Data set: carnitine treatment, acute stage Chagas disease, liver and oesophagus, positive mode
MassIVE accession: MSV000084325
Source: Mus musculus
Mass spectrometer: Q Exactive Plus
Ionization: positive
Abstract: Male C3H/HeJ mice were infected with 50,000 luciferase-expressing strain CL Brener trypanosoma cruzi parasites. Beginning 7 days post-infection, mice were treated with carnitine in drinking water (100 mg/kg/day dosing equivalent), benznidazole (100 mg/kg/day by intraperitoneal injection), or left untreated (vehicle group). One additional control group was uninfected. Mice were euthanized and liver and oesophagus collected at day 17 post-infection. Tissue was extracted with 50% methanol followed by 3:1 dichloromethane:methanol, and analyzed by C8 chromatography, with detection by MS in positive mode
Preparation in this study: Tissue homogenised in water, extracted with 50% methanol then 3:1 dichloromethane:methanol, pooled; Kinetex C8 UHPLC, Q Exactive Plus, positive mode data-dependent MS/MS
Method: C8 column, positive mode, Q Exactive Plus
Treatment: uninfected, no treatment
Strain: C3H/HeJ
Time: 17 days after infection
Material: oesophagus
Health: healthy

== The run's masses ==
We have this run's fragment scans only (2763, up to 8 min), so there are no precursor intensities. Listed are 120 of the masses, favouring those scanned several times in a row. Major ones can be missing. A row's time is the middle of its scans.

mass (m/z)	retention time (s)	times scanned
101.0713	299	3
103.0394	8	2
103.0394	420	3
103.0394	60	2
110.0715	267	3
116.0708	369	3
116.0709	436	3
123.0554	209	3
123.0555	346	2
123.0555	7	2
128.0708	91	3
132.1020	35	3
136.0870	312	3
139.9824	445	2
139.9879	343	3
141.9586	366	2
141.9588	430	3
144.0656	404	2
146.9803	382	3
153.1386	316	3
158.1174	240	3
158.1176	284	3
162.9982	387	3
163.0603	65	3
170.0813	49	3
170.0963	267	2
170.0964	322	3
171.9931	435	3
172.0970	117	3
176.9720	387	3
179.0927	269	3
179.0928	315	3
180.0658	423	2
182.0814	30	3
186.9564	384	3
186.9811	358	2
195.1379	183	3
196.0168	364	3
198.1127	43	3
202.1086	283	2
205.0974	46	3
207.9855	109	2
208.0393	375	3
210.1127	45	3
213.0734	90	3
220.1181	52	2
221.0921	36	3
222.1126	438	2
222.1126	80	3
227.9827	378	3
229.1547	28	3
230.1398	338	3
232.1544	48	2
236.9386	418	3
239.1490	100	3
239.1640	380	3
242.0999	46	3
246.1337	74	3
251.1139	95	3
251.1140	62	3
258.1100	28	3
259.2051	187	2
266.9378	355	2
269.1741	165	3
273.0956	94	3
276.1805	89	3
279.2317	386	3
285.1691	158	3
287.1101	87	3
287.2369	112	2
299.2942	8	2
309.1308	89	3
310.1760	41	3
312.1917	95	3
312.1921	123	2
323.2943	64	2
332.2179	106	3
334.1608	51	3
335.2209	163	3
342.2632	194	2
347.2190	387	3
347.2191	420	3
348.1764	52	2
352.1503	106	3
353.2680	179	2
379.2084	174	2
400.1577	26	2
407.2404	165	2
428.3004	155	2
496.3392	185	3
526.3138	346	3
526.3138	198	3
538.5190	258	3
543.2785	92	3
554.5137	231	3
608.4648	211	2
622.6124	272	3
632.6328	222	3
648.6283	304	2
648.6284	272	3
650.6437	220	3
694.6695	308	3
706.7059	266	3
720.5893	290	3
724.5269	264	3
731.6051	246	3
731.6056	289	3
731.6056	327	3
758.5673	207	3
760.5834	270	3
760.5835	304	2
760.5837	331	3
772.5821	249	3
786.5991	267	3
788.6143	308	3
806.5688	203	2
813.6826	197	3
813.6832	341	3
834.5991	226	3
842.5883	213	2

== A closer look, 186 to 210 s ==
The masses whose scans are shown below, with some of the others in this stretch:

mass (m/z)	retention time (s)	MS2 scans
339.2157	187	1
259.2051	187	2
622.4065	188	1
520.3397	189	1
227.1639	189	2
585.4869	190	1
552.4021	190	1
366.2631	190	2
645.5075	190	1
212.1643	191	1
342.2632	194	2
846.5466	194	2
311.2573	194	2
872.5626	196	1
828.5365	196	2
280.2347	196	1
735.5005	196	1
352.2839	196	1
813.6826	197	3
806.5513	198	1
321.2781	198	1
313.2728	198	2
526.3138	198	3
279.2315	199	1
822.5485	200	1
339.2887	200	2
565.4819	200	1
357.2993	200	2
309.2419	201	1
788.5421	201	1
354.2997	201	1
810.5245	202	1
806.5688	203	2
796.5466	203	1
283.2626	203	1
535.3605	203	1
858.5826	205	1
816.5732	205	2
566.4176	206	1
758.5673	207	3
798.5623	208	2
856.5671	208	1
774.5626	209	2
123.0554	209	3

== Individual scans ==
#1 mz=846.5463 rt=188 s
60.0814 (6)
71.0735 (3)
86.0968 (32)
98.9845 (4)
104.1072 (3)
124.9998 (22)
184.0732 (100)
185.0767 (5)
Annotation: Tentatively the lipid PC 36:4;O4 (C44H80NO12P, [M+H]+).
Peak assignments:
- 184.0732: C5H15NO4P+
- 124.9998: C2H6O4P+
- 86.0968: C5H12N+
- 60.0814: C3H10N+

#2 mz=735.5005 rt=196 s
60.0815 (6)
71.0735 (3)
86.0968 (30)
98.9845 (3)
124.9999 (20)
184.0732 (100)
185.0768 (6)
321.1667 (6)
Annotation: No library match. No formula scored well. Fragments with one fitting formula: 86.0968 C5H12N+, 60.0815 C3H10N+.

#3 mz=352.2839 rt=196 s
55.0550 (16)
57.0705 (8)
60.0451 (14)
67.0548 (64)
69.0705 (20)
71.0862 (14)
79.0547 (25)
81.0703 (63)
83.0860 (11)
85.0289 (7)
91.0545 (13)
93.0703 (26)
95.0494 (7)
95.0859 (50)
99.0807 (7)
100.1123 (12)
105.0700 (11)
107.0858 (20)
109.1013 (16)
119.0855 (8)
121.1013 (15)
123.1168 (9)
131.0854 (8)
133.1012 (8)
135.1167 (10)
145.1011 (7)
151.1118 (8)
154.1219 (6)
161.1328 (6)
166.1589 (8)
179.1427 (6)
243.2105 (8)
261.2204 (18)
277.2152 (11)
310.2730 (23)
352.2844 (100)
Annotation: Ion formula C21H38NO3+; adduct and structure open.
Peak assignments:
- 352.2844: precursor
- 243.2105: C18H27+
- 179.1427: C12H19O+
- 166.1589: C11H20N+
- 161.1328: C12H17+
- 151.1118: C10H15O+
- 145.1011: C11H13+
- 135.1167: C10H15+
- 133.1012: C10H13+
- 131.0854: C10H11+
- 123.1168: C9H15+
- 119.0855: C9H11+
- 109.1013: C8H13+
- 107.0858: C8H11+
- 105.0700: C8H9+
- 100.1123: C6H14N+
- 99.0807: C6H11O+
- 95.0859: C7H11+
- 95.0494: C6H7O+
- 93.0703: C7H9+
- 91.0545: C7H7+
- 85.0289: C4H5O2+
- 83.0860: C6H11+
- 81.0703: C6H9+
- 79.0547: C6H7+
- 71.0862: C5H11+
- 69.0705: C5H9+
- 67.0548: C5H7+
- 60.0451: C2H6NO+
- 57.0705: C4H9+
- 55.0550: C4H7+

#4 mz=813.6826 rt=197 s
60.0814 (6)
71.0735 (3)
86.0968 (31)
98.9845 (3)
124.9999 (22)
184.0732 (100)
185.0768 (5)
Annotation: SM 42:2;O2, C47H93N2O6P, [M+H]+; sphingomyelin by its class-specific fragments.
Peak assignments:
- 184.0732: C5H15NO4P+
- 124.9999: C2H6O4P+
- 86.0968: C5H12N+
- 60.0814: C3H10N+

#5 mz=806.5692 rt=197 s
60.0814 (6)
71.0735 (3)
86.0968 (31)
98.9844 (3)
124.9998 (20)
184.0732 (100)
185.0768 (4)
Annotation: [M+H]+ of PC 38:6, C46H80NO8P (rule-based lipid annotation).
Peak assignments:
- 184.0732: C5H15NO4P+
- 124.9998: C2H6O4P+
- 86.0968: C5H12N+
- 60.0814: C3H10N+

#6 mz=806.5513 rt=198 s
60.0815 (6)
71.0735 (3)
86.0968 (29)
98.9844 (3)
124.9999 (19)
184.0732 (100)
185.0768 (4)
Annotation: Ion formula C42H81NO11P+; adduct and structure open.
Peak assignments:
- 184.0732: C5H15NO4P+
- 124.9999: C2H6O4P+
- 86.0968: C5H12N+
- 60.0815: C3H10N+

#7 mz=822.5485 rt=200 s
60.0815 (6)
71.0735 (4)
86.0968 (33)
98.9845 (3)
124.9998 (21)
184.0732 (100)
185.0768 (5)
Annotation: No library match. No formula scored well. Fragments with one fitting formula: 86.0968 C5H12N+, 60.0815 C3H10N+.

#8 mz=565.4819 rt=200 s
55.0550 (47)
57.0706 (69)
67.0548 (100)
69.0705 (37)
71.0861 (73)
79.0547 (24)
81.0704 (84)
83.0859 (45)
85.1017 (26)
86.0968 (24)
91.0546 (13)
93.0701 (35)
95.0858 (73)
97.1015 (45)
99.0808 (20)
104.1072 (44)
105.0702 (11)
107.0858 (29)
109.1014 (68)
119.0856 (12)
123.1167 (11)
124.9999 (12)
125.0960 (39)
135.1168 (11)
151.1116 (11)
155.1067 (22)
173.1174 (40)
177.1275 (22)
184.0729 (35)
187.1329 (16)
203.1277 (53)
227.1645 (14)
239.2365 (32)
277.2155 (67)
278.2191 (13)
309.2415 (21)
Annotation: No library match. No formula scored well. Fragments with one fitting formula: 135.1168 C10H15+, 123.1167 C9H15+, 119.0856 C9H11+, 109.1014 C8H13+, 107.0858 C8H11+, 105.0702 C8H9+, 104.1072 C5H14NO+, 99.0808 C6H11O+, 97.1015 C7H13+, 95.0858 C7H11+, 93.0701 C7H9+, 91.0546 C7H7+, 86.0968 C5H12N+, 85.1017 C6H13+, 83.0859 C6H11+, 81.0704 C6H9+, 79.0547 C6H7+, 71.0861 C5H11+, 69.0705 C5H9+, 67.0548 C5H7+, 57.0706 C4H9+, 55.0550 C4H7+. Often a marker: 104.1072 (choline); isomers are possible.

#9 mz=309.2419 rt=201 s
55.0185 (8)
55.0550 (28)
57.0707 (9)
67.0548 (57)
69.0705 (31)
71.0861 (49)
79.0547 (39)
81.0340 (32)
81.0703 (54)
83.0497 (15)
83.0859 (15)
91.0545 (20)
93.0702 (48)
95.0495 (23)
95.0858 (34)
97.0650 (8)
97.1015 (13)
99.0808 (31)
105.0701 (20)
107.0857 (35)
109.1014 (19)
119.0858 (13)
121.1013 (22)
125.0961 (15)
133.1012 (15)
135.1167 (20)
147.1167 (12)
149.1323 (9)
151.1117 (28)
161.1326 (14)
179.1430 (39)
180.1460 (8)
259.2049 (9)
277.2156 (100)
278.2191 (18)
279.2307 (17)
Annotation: Ion formula C19H33O3+; adduct and structure open.
Peak assignments:
- 277.2156: C18H29O2+ loss of CH4O
- 179.1430: C12H19O+
- 161.1326: C12H17+
- 151.1117: C10H15O+
- 149.1323: C11H17+
- 147.1167: C11H15+
- 135.1167: C10H15+
- 133.1012: C10H13+
- 125.0961: C8H13O+
- 119.0858: C9H11+
- 109.1014: C8H13+
- 107.0857: C8H11+
- 105.0701: C8H9+
- 99.0808: C6H11O+
- 97.1015: C7H13+
- 97.0650: C6H9O+
- 95.0858: C7H11+
- 95.0495: C6H7O+
- 93.0702: C7H9+
- 91.0545: C7H7+
- 83.0859: C6H11+
- 83.0497: C5H7O+
- 81.0703: C6H9+
- 81.0340: C5H5O+
- 79.0547: C6H7+
- 71.0861: C5H11+
- 69.0705: C5H9+
- 67.0548: C5H7+
- 57.0707: C4H9+
- 55.0550: C4H7+
- 55.0185: C3H3O+

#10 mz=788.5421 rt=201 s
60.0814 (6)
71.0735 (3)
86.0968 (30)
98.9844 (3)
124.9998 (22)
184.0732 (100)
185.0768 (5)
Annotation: Probably PS 36:2, C42H78NO10P, as [M+H]+.
Peak assignments:
- 184.0732: C5H15NO4P+
- 124.9998: C2H6O4P+
- 86.0968: C5H12N+
- 60.0814: C3H10N+

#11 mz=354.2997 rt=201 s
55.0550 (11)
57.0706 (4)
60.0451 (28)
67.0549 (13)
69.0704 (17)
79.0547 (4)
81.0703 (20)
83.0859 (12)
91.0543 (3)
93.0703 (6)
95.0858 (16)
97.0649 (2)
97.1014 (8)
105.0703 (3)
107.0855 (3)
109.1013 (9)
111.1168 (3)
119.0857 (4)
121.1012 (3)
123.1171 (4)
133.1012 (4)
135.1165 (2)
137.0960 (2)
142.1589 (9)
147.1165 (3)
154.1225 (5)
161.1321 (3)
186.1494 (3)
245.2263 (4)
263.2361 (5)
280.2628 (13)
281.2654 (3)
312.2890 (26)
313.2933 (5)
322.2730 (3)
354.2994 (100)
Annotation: Ion formula C21H40NO3+; adduct and structure open. Likely class: Fatty Acyls.
Peak assignments:
- 354.2994: precursor
- 312.2890: C19H38NO2+ loss of C2H2O
- 280.2628: C18H34NO+ loss of C3H6O2
- 245.2263: C18H29+
- 186.1494: C10H20NO2+
- 161.1321: C12H17+
- 154.1225: C9H16NO+
- 147.1165: C11H15+
- 142.1589: C9H20N+
- 137.0960: C9H13O+
- 135.1165: C10H15+
- 133.1012: C10H13+
- 123.1171: C9H15+
- 119.0857: C9H11+
- 111.1168: C8H15+
- 109.1013: C8H13+
- 107.0855: C8H11+
- 105.0703: C8H9+
- 97.1014: C7H13+
- 97.0649: C6H9O+
- 95.0858: C7H11+
- 93.0703: C7H9+
- 91.0543: C7H7+
- 83.0859: C6H11+
- 81.0703: C6H9+
- 79.0547: C6H7+
- 69.0704: C5H9+
- 67.0549: C5H7+
- 60.0451: C2H6NO+
- 57.0706: C4H9+
- 55.0550: C4H7+

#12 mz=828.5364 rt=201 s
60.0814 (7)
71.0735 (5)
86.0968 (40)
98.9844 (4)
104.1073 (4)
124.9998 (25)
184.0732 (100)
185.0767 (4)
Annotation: This mass peaks at the same time as that of scan 1, and together they fit one molecule, C44H80NO12P, as [M+H]+ there and [M+H-H2O]+ here. Without that clue: Ion formula C42H80NNaO11P+; adduct and structure open. Likely class: Glycerophospholipids. Another ion of the same compound would help confirm this.
Peak assignments:
- 86.0968: C5H12N+
- 60.0814: C3H10N+

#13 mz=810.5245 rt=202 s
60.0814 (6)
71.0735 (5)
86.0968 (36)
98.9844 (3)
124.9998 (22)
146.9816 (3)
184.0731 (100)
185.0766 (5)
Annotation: Appears at about the same time as scan 10, and the two masses fit one molecule, C42H78NO10P, as [M+H]+ there and [M+Na]+ here. From this scan alone: Ion formula C44H77NO10P+; adduct and structure open. Likely class: Glycerophospholipids.
Peak assignments:
- 184.0731: C5H15NO4P+
- 124.9998: C2H6O4P+
- 86.0968: C5H12N+
- 60.0814: C3H10N+
Ranked candidates:
- CCCCCC=CCC1C=CC(=O)C1=CC1OC1CCCC(=O)OC(COC(=O)CCCCCCCCCCCCCCC)COP(=O)(O)OCC[N+](C)(C)C as [M]+, p=9%
- CCC=CCC=CC=CC(O)CCCCCCCC(=O)OCC(COP(=O)(O)OCC[N+](C)(C)C)OC(=O)CCCCCCCCc1oc(CCC)c(C)c1C as [M+H]+, p=5%
- CCC=CCC=CC=CC(O)CCCCCCCC(=O)OC(COC(=O)CCCCCCCCc1oc(CCC)c(C)c1C)COP(=O)(O)OCC[N+](C)(C)C as [M+H]+, p=4%
- CCC=CCC(O)C=CC=CCCCCCCCC(=O)OCC(COP(=O)(O)OCC[N+](C)(C)C)OC(=O)CCCCCCCCc1oc(CCC)c(C)c1C as [M+H]+, p=3%
- something else, p=79%

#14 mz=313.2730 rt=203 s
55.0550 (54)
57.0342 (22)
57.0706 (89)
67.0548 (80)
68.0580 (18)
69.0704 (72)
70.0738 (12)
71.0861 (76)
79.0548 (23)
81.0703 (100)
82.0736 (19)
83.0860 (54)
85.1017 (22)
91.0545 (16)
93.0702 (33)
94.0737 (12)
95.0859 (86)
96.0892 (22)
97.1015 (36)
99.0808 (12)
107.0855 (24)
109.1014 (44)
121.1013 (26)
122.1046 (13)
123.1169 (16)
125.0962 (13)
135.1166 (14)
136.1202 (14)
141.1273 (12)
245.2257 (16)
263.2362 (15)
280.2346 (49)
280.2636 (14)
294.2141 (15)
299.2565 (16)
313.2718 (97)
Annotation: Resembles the [M+H-H2O]+ spectrum of MG 18:1 (m/z 339.2894); the precursor differs by -C2H2. Ion formula C19H37O3+. Treat the relationship as a lead only.
Peak assignments:
- 313.2718: precursor
- 135.1166: C10H15+
- 123.1169: C9H15+
- 109.1014: C8H13+
- 107.0855: C8H11+
- 99.0808: C6H11O+
- 97.1015: C7H13+
- 95.0859: C7H11+
- 93.0702: C7H9+
- 91.0545: C7H7+
- 85.1017: C6H13+
- 83.0860: C6H11+
- 81.0703: C6H9+
- 79.0548: C6H7+
- 71.0861: C5H11+
- 69.0704: C5H9+
- 67.0548: C5H7+
- 57.0706: C4H9+
- 57.0342: C3H5O+
- 55.0550: C4H7+

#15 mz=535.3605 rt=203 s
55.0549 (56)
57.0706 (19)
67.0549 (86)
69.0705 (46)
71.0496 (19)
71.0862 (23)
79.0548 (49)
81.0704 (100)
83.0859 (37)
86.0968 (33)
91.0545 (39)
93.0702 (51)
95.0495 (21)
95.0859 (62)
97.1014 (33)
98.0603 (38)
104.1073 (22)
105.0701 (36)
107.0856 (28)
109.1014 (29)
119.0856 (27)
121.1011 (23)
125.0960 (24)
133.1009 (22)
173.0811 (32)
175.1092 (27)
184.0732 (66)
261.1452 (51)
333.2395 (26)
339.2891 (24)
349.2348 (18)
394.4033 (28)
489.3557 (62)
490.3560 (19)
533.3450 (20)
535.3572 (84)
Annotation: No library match. No formula scored well. Losses from the precursor: CH2O2 to 489.3557. Fragments with one fitting formula: 133.1009 C10H13+, 119.0856 C9H11+, 109.1014 C8H13+, 107.0856 C8H11+, 105.0701 C8H9+, 104.1073 C5H14NO+, 98.0603 C5H8NO+, 97.1014 C7H13+, 95.0859 C7H11+, 95.0495 C6H7O+, 93.0702 C7H9+, 91.0545 C7H7+, 86.0968 C5H12N+, 83.0859 C6H11+, 81.0704 C6H9+, 79.0548 C6H7+, 71.0862 C5H11+, 71.0496 C4H7O+, 69.0705 C5H9+, 67.0549 C5H7+, 57.0706 C4H9+, 55.0549 C4H7+. Often a marker: 104.1073 (choline), 91.0545 (benzyl or tropylium); isomers are possible.

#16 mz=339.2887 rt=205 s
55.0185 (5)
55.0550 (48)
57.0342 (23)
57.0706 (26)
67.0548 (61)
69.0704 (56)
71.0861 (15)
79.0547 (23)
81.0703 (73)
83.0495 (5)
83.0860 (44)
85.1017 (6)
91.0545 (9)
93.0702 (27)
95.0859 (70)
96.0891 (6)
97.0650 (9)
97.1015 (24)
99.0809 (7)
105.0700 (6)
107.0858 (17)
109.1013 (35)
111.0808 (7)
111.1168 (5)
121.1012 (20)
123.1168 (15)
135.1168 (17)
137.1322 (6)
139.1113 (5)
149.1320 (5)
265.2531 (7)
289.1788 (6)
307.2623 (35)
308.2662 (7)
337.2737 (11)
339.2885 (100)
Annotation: Ion formula C21H39O3+; adduct and structure open.
Peak assignments:
- 339.2885: precursor
- 265.2531: C18H33O+ loss of C3H6O2
- 149.1320: C11H17+
- 139.1113: C9H15O+
- 137.1322: C10H17+
- 135.1168: C10H15+
- 123.1168: C9H15+
- 111.1168: C8H15+
- 111.0808: C7H11O+
- 109.1013: C8H13+
- 107.0858: C8H11+
- 105.0700: C8H9+
- 99.0809: C6H11O+
- 97.1015: C7H13+
- 97.0650: C6H9O+
- 95.0859: C7H11+
- 93.0702: C7H9+
- 91.0545: C7H7+
- 85.1017: C6H13+
- 83.0860: C6H11+
- 83.0495: C5H7O+
- 81.0703: C6H9+
- 79.0547: C6H7+
- 71.0861: C5H11+
- 69.0704: C5H9+
- 67.0548: C5H7+
- 57.0706: C4H9+
- 57.0342: C3H5O+
- 55.0550: C4H7+
- 55.0185: C3H3O+

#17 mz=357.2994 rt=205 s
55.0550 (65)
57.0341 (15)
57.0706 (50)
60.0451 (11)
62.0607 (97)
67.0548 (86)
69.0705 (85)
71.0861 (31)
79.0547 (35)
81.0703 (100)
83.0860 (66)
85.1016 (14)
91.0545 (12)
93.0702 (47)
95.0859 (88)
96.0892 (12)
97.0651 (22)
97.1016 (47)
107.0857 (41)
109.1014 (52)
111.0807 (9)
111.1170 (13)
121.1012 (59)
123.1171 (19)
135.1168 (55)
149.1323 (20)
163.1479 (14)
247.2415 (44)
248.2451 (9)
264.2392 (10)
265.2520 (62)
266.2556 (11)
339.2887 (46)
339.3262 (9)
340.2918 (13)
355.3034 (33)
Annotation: [M+H]+ of MG 18:1, C21H40O4.
Peak assignments:
- 339.2887: C21H39O3+ loss of H2O
- 247.2415: C18H31+
- 163.1479: C12H19+
- 149.1323: C11H17+
- 135.1168: C10H15+
- 123.1171: C9H15+
- 111.1170: C8H15+
- 111.0807: C7H11O+
- 109.1014: C8H13+
- 107.0857: C8H11+
- 97.1016: C7H13+
- 97.0651: C6H9O+
- 95.0859: C7H11+
- 93.0702: C7H9+
- 91.0545: C7H7+
- 85.1016: C6H13+
- 83.0860: C6H11+
- 81.0703: C6H9+
- 79.0547: C6H7+
- 71.0861: C5H11+
- 69.0705: C5H9+
- 67.0548: C5H7+
- 57.0706: C4H9+
- 57.0341: C3H5O+
- 55.0550: C4H7+

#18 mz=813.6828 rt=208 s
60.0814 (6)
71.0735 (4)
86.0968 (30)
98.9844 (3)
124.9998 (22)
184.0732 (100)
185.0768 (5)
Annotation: [M+H]+ of SM 42:2;O2, C47H93N2O6P (rule-based lipid annotation).
Peak assignments:
- 184.0732: C5H15NO4P+
- 124.9998: C2H6O4P+
- 86.0968: C5H12N+
- 60.0814: C3H10N+

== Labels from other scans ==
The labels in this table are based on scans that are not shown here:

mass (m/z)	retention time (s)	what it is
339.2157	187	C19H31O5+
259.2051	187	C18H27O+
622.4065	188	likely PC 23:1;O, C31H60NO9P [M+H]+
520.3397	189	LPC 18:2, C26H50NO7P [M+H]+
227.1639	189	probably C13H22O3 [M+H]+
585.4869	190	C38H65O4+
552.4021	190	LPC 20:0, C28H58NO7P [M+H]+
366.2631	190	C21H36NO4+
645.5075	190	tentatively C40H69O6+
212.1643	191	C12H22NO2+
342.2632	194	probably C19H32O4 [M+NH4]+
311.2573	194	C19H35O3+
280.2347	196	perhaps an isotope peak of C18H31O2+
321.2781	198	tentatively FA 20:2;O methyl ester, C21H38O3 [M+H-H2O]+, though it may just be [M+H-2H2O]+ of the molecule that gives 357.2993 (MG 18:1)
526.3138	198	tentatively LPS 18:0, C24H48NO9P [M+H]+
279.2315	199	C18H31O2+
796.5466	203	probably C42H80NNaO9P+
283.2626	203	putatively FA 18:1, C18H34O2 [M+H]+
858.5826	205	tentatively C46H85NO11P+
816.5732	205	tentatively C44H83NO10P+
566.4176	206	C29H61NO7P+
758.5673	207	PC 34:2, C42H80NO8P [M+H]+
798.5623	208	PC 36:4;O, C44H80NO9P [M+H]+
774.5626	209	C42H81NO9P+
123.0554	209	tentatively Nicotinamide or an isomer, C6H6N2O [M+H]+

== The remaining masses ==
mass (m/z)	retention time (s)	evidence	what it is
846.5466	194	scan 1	tentatively PC 36:4;O4, C44H80NO12P [M+H]+
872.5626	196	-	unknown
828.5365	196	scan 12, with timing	probably C42H80NNaO11P+, though it may just be [M+H-H2O]+ of the molecule that gives 846.5466 (tentatively PC 36:4;O4)
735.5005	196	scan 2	unknown
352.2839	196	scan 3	C21H38NO3+
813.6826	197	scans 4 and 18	SM 42:2;O2, C47H93N2O6P [M+H]+
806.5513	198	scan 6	C42H81NO11P+
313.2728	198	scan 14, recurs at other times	C19H37O3+ (perhaps background, or a peak's tail)
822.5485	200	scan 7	unknown
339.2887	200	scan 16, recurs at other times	C21H39O3+ (perhaps background, or a peak's tail)
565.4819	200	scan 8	unknown
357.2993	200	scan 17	MG 18:1, C21H40O4 [M+H]+
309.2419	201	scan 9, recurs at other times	C19H33O3+ (perhaps background, or a peak's tail)
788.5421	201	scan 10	likely PS 36:2, C42H78NO10P [M+H]+
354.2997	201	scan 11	C21H40NO3+
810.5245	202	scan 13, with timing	C44H77NO10P+, though it may just be [M+Na]+ of the molecule that gives 788.5421 (likely PS 36:2)
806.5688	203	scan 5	PC 38:6, C46H80NO8P [M+H]+
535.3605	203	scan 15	unknown
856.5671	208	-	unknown